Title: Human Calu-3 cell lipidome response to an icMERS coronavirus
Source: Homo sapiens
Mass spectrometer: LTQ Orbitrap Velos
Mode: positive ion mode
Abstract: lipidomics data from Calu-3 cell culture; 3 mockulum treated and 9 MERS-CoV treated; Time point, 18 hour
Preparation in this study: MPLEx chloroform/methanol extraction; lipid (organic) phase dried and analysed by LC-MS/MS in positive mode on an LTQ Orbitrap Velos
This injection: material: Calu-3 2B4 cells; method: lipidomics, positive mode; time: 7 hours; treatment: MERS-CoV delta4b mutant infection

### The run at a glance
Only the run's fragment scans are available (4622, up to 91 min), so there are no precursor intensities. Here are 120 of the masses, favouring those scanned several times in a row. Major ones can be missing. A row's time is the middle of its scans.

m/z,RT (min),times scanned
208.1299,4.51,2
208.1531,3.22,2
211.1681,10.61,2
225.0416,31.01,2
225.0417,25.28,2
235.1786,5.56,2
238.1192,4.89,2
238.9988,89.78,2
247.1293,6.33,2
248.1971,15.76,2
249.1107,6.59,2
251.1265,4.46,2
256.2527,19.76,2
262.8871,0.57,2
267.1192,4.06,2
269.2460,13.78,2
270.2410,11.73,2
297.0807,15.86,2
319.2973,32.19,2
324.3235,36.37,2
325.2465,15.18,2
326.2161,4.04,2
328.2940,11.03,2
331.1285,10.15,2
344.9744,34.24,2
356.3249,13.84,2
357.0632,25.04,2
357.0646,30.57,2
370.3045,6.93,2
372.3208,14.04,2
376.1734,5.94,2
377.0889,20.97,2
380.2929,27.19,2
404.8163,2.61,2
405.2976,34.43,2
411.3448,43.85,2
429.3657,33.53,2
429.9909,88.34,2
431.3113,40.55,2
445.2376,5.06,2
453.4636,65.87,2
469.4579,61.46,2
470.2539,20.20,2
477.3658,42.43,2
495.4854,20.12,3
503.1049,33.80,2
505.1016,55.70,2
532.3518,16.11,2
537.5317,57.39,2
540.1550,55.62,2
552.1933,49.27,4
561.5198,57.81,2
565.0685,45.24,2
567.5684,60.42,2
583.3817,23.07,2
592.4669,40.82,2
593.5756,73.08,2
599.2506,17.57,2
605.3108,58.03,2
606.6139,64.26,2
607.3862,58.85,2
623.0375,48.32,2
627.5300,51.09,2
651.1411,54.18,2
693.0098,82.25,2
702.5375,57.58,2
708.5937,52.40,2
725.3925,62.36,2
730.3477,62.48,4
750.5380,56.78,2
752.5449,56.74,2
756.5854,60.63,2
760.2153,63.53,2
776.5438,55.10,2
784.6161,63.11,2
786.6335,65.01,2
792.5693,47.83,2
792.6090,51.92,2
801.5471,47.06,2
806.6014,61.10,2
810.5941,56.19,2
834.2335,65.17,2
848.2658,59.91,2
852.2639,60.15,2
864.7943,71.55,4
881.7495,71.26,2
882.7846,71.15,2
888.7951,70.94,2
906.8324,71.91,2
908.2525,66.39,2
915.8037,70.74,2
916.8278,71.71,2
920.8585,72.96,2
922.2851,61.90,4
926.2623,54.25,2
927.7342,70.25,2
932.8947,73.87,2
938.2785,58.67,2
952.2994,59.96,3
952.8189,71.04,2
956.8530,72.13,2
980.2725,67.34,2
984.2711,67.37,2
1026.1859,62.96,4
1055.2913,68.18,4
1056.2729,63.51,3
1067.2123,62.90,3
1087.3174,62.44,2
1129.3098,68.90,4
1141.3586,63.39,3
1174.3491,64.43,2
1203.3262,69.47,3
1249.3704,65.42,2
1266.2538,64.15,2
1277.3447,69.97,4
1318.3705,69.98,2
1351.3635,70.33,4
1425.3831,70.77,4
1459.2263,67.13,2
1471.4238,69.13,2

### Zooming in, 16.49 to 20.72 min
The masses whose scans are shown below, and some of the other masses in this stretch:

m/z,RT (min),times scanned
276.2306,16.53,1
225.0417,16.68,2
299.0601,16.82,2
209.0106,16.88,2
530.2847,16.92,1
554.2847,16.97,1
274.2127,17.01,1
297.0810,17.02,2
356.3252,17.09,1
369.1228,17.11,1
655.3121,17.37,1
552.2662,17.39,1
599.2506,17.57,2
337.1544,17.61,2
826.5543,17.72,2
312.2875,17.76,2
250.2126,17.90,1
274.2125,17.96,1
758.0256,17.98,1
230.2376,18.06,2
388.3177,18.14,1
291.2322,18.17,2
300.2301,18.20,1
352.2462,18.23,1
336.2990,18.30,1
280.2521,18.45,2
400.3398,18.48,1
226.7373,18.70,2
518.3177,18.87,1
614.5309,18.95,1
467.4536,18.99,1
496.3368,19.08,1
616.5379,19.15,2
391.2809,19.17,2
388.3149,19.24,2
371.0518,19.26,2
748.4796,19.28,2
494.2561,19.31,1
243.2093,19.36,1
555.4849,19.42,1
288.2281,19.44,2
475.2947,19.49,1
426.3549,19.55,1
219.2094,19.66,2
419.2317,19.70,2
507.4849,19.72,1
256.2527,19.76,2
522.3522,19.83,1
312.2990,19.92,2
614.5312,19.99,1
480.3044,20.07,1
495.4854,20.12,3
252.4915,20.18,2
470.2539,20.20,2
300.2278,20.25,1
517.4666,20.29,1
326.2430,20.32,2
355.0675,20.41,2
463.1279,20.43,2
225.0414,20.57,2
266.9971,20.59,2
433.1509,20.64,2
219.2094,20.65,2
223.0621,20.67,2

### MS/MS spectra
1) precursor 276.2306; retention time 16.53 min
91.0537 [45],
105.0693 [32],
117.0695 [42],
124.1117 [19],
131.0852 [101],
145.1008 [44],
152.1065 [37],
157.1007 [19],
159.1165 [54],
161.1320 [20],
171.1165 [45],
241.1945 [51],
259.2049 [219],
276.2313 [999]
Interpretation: Likely formula C18H29NO ([M+H]+, ion C18H30NO+).
Ranked candidates for C18H29NO [M+H]+:
0.24 12-phenyldodecanamide, NC(=O)CCCCCCCCCCCc1ccccc1
0.76 something else
Peaks:
91.0537 = C7H7+
105.0693 = C8H9+
117.0695 = C9H9+
124.1117 = C8H14N+
131.0852 = C10H11+
145.1008 = C11H13+
152.1065 = C9H14NO+
159.1165 = C12H15+
161.1320 = C12H17+
241.1945 = C18H25+ (H2O + NH3 lost)
259.2049 = C18H27O+ (NH3 lost)
276.2313 = C18H30NO+ (precursor)

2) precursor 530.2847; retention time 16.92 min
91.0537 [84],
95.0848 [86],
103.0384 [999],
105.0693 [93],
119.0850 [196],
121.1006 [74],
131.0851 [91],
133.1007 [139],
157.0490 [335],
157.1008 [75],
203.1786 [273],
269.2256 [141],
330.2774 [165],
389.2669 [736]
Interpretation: Likely formula C26H44NO8P ([M+H]+, ion C26H45NO8P+). Likely class: Glycerophospholipids.
Ranked candidates for C26H44NO8P [M+H]+:
0.07 CCCCCC=CCC=CCC=CCC=CCCCC(=O)OCC(COP(=O)(O)OCCN)OC=O (in silico)
0.06 CCCCCC=CCC=CCC=CCC=CCCCC(=O)OC(COC=O)COP(=O)(O)OCCN (in silico)
0.87 something else
Peaks:
91.0537 = C7H7+
95.0848 = C7H11+
103.0384 = C4H7O3+
105.0693 = C8H9+
119.0850 = C9H11+
121.1006 = C9H13+
131.0851 = C10H11+
133.1007 = C10H13+
157.0490 = C7H9O4+
157.1008 = C12H13+
203.1786 = C15H23+
269.2256 = C20H29+
330.2774 = C22H36NO+
389.2669 = C24H37O4+

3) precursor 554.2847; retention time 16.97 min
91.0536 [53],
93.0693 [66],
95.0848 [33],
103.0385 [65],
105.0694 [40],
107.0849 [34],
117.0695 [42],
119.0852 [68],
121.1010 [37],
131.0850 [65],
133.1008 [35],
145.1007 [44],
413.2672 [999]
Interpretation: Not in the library, but it fragments like LPE 22:6 offset by +27.9949 = +CO. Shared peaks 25, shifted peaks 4. Ion C28H45NO8P+, neutral C28H44NO8P. The link is tentative.
Peaks:
91.0536 = C7H7+
93.0693 = C7H9+
95.0848 = C7H11+
105.0694 = C8H9+
107.0849 = C8H11+
117.0695 = C9H9+
119.0852 = C9H11+
121.1010 = C9H13+
131.0850 = C10H11+
133.1008 = C10H13+
145.1007 = C11H13+
413.2672 = C26H37O4+

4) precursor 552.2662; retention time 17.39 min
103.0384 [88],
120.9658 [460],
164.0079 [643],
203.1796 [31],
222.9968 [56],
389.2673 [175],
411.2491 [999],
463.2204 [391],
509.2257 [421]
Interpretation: Likely formula C26H44NO8P ([M+Na]+, ion C26H44NNaO8P+). Likely class: Glycerophospholipids.
Ranked candidates for C26H44NO8P [M+Na]+:
0.14 CCCCCC=CCC=CCC=CCC=CCCCC(=O)OC(COC=O)COP(=O)(O)OCCN (in silico)
0.06 CCCCCC=CCC=CCC=CCC=CCCCC(=O)OCC(COP(=O)(O)OCCN)OC=O (in silico)
0.80 something else
Peaks:
103.0384 = C4H7O3+
164.0079 = C2H8NNaO4P+
222.9968 = C4H9NaO7P+
389.2673 = C24H37O4+
411.2491 = C24H36NaO4+
463.2204 = C23H37NaO6P+ (C3H7NO2 lost)
509.2257 = C24H39NaO8P+ (C2H5N lost)

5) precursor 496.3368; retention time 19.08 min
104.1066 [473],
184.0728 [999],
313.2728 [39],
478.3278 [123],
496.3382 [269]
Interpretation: lysophosphatidylcholine; LPC 16:0; C24H50NO7P; [M+H]+.
Peaks:
104.1066 = C5H14NO+
184.0728 = C5H15NO4P+
478.3278 = C24H49NO6P+ (H2O lost)
496.3382 = C24H51NO7P+ (precursor)

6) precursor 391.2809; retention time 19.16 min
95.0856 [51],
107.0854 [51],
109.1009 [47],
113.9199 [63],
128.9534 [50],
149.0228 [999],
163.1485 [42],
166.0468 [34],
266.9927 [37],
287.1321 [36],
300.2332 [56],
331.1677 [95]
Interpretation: Likely formula C24H38O4 ([M+H]+, ion C24H39O4+).
Peaks:
95.0856 = C7H11+
107.0854 = C8H11+
109.1009 = C8H13+
149.0228 = C8H5O3+
163.1485 = C12H19+

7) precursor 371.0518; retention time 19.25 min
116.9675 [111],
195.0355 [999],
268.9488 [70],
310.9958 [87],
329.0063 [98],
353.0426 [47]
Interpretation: Reads as metal adduct ion.

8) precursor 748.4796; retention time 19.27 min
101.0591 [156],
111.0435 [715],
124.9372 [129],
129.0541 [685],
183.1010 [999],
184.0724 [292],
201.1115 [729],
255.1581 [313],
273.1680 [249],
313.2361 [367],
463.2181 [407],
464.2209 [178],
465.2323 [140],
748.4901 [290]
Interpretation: Likely formula C38H66O13 ([M+NH4]+, ion C38H70NO13+).
Peaks:
101.0591 = C5H9O2+
111.0435 = C6H7O2+
129.0541 = C6H9O3+
183.1010 = C10H15O3+
201.1115 = C10H17O4+
255.1581 = C14H23O4+
273.1680 = C14H25O5+
313.2361 = C18H33O4+
465.2323 = C21H37O11+
748.4901 = C38H70NO13+ (precursor)

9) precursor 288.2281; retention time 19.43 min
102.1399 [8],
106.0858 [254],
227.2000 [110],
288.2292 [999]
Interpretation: Tentative composition C17H31NNaO+. This ion alone may not settle the call.

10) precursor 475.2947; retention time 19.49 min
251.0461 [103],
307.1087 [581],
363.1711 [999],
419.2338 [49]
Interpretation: Likely formula C28H43O4P ([M+H]+, ion C28H44O4P+).
Ranked candidates for C28H43O4P [M+H]+:
0.36 bis(2,4-ditert-butylphenyl) hydrogen phosphate, CC(C)(C)c1ccc(OP(=O)(O)Oc2ccc(C(C)(C)C)cc2C(C)(C)C)c(C(C)(C)C)c1
0.64 something else
Peaks:
251.0461 = C12H12O4P+
307.1087 = C16H20O4P+
363.1711 = C20H28O4P+
419.2338 = C24H36O4P+ (C4H8 lost)

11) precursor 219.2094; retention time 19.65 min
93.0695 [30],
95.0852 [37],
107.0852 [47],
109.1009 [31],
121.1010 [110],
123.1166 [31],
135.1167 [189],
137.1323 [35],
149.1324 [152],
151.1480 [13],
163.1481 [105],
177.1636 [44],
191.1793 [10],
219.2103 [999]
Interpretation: Composition C16H27+; not identified further.
Peaks:
93.0695 = C7H9+
95.0852 = C7H11+
107.0852 = C8H11+
109.1009 = C8H13+
121.1010 = C9H13+ (C7H14 lost)
123.1166 = C9H15+ (C7H12 lost)
135.1167 = C10H15+ (C6H12 lost)
137.1323 = C10H17+ (C6H10 lost)
149.1324 = C11H17+ (C5H10 lost)
151.1480 = C11H19+ (C5H8 lost)
163.1481 = C12H19+ (C4H8 lost)
177.1636 = C13H21+ (C3H6 lost)
191.1793 = C14H23+ (C2H4 lost)
219.2103 = C16H27+ (precursor)

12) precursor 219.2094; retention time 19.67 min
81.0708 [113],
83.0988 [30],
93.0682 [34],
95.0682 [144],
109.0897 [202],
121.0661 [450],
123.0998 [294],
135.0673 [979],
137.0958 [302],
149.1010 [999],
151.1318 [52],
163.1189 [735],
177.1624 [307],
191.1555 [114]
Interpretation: Composition C16H27+; not identified further. This scan alone may not settle the call. Some main peaks are unassigned, so the spectrum may be mixed.

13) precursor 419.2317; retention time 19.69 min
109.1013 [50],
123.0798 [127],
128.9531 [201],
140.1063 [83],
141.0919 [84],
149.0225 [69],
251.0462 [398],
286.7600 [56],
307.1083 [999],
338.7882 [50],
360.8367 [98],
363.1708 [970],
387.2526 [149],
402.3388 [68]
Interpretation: Likely formula C24H35O4P ([M+H]+, ion C24H36O4P+).
Ranked candidates for C24H35O4P [M+H]+:
0.08 CC(C)(C)c1ccc(OP(=O)(O)Oc2ccccc2C(C)(C)C)c(C(C)(C)C)c1
0.03 CCCCOP(=O)(Oc1ccc(C(C)(C)C)cc1)Oc1ccc(C(C)(C)C)cc1 (in silico)
0.03 CC(C)(C)c1cc(C(C)(C)C)c(OP(=O)(O)Oc2ccccc2)c(C(C)(C)C)c1 (in silico)
0.86 something else
Peaks:
109.1013 = C8H13+
123.0798 = C8H11O+
251.0462 = C12H12O4P+
307.1083 = C16H20O4P+
363.1708 = C20H28O4P+ (C4H8 lost)

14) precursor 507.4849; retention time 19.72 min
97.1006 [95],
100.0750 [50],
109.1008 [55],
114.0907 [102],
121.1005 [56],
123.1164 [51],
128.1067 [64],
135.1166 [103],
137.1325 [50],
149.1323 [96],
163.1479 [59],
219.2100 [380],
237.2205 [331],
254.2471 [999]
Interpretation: Composition C32H63N2O2+; not identified further.
Peaks:
97.1006 = C7H13+
100.0750 = C5H10NO+
109.1008 = C8H13+
114.0907 = C6H12NO+
121.1005 = C9H13+
123.1164 = C9H15+
128.1067 = C7H14NO+
135.1166 = C10H15+
137.1325 = C10H17+
149.1323 = C11H17+
163.1479 = C12H19+
219.2100 = C16H27+
237.2205 = C16H29O+
254.2471 = C16H32NO+

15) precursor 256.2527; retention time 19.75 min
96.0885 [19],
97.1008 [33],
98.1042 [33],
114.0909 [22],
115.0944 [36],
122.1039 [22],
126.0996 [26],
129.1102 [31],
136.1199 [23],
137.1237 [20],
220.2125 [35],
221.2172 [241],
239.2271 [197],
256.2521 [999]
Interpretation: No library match. No confident formula. Precursor loses NH3 to 239.2271, H2O + NH3 to 221.2172.

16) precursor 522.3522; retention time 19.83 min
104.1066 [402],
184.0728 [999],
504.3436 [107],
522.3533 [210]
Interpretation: [M+H]+ of LPC 18:1, C26H52NO7P (rule-based lipid annotation).
Peaks:
104.1066 = C5H14NO+
184.0728 = C5H15NO4P+
504.3436 = C26H51NO6P+ (H2O lost)
522.3533 = C26H53NO7P+ (precursor)

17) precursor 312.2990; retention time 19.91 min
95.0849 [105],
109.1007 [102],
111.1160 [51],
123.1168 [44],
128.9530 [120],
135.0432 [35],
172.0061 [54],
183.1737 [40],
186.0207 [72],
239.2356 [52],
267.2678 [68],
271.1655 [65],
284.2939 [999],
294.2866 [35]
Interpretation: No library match. Formula candidates: C18H38N3O+, score 0.89. Top candidate: [M+H]+ of C18H37N3O. Under C18H38N3O+: fragments: 239.2356 C16H31O+, 123.1168 C9H15+, 111.1160 C8H15+, 109.1007 C8H13+, 95.0849 C7H11+.

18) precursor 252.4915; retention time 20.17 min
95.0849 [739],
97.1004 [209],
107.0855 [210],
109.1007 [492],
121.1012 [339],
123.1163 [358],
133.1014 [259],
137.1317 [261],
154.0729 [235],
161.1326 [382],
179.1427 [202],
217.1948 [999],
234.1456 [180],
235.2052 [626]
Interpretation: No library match. No confident formula.

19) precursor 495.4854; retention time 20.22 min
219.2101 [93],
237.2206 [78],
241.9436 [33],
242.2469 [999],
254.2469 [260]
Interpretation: Tentative composition C31H63N2O2+.
Ranked candidates for C31H62N2O2 [M+H]+:
0.24 N-[(pentadecanoylamino)methyl]pentadecanamide, CCCCCCCCCCCCCCC(=O)NCNC(=O)CCCCCCCCCCCCCC
0.76 something else
Peaks:
219.2101 = C16H27+
237.2206 = C16H29O+
242.2469 = C15H32NO+
254.2469 = C16H32NO+

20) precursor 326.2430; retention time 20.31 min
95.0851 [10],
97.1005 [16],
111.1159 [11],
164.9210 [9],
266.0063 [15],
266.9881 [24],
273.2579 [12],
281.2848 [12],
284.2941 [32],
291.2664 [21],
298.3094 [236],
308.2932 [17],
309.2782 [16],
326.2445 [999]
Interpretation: Composition C20H33NNaO+; not identified further. This ion alone may not settle the call.

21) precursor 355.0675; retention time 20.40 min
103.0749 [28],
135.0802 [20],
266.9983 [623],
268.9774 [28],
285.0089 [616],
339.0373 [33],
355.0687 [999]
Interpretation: Reads as siloxane background ion.

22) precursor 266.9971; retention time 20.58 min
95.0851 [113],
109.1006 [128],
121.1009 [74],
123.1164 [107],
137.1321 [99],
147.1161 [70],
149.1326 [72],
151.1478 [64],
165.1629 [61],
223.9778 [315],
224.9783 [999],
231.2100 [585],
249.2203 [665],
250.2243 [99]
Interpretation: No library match. No confident formula.

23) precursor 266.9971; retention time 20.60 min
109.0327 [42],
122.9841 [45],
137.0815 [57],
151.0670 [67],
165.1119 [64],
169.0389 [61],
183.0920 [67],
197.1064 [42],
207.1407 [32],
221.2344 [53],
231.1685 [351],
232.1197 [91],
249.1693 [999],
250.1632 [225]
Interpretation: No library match. No confident formula.

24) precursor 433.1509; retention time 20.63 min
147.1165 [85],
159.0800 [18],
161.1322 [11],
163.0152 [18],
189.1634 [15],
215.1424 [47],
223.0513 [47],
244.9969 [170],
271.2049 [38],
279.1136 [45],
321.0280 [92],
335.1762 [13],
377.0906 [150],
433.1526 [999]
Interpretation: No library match. Formula candidates: C24H27NaO4P+, score 0.17. Precursor loses C4H8 to 377.0906. Fragments with one fitting formula: 161.1322 C12H17+, 147.1165 C11H15+.

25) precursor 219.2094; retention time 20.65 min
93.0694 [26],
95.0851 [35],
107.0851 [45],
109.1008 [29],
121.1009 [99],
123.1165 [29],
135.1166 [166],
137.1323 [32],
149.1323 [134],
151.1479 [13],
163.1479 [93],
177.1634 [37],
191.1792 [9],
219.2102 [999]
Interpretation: Composition C16H27+; not identified further.
Peaks:
93.0694 = C7H9+
95.0851 = C7H11+
107.0851 = C8H11+
109.1008 = C8H13+
121.1009 = C9H13+ (C7H14 lost)
123.1165 = C9H15+ (C7H12 lost)
135.1166 = C10H15+ (C6H12 lost)
137.1323 = C10H17+ (C6H10 lost)
149.1323 = C11H17+ (C5H10 lost)
151.1479 = C11H19+ (C5H8 lost)
163.1479 = C12H19+ (C4H8 lost)
177.1634 = C13H21+ (C3H6 lost)
191.1792 = C14H23+ (C2H4 lost)
219.2102 = C16H27+ (precursor)

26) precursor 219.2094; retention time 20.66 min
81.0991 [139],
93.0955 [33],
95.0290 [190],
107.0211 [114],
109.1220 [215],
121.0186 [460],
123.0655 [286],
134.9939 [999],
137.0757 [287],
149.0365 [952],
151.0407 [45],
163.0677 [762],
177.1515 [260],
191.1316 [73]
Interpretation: Composition C16H27+; not identified further. This scan alone may not settle the call. Some main peaks are unassigned, so the spectrum may be mixed.

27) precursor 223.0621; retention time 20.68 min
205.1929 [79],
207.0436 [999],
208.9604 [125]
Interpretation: Reads as siloxane background ion. This scan alone may not settle the call.

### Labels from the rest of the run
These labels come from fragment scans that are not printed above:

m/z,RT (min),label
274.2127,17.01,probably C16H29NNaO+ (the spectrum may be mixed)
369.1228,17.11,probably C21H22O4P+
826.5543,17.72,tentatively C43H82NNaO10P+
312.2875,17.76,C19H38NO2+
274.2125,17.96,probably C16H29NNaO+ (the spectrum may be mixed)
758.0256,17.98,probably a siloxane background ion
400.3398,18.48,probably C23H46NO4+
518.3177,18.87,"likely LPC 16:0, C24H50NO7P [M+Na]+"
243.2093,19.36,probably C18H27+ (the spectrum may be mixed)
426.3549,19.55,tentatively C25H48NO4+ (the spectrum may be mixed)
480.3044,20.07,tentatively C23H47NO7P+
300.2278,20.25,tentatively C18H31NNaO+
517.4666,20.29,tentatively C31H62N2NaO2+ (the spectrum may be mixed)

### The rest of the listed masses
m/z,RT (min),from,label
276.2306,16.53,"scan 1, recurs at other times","probably C18H29NO [M+H]+ (perhaps background, or a peak's tail)"
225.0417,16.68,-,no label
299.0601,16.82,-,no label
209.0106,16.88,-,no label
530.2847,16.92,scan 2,probably C26H44NO8P [M+H]+
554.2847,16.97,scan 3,C28H45NO8P+
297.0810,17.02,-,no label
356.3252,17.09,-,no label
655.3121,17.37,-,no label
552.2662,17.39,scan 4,probably C26H44NO8P [M+Na]+
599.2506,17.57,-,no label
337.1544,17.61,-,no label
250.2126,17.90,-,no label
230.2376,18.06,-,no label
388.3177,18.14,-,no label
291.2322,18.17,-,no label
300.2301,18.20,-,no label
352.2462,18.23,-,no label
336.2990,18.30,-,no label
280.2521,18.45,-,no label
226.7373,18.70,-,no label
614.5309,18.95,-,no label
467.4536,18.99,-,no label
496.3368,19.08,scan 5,"LPC 16:0, C24H50NO7P [M+H]+"
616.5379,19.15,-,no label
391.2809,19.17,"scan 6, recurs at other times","probably C24H38O4 [M+H]+ (perhaps background, or a peak's tail)"
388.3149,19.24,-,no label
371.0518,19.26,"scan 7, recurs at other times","probably a metal adduct ion (perhaps background, or a peak's tail)"
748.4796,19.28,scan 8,probably C38H66O13 [M+NH4]+
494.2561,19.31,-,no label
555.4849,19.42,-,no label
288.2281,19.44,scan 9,tentatively C17H31NNaO+
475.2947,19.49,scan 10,probably C28H43O4P [M+H]+
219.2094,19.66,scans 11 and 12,C16H27+
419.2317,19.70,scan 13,probably C24H35O4P [M+H]+
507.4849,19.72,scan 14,C32H63N2O2+
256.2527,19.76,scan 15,no label
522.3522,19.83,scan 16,"LPC 18:1, C26H52NO7P [M+H]+"
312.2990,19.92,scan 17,no label
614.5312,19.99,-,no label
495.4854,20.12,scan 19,tentatively C31H63N2O2+
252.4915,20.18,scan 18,no label
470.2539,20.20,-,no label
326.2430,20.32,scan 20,probably C20H33NNaO+
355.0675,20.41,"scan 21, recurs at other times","probably a siloxane background ion (perhaps background, or a peak's tail)"
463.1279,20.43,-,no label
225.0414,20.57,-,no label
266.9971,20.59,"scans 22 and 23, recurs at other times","no label (perhaps background, or a peak's tail)"
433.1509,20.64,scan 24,no label
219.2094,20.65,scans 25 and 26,C16H27+
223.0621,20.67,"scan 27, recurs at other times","probably a siloxane background ion (perhaps background, or a peak's tail)"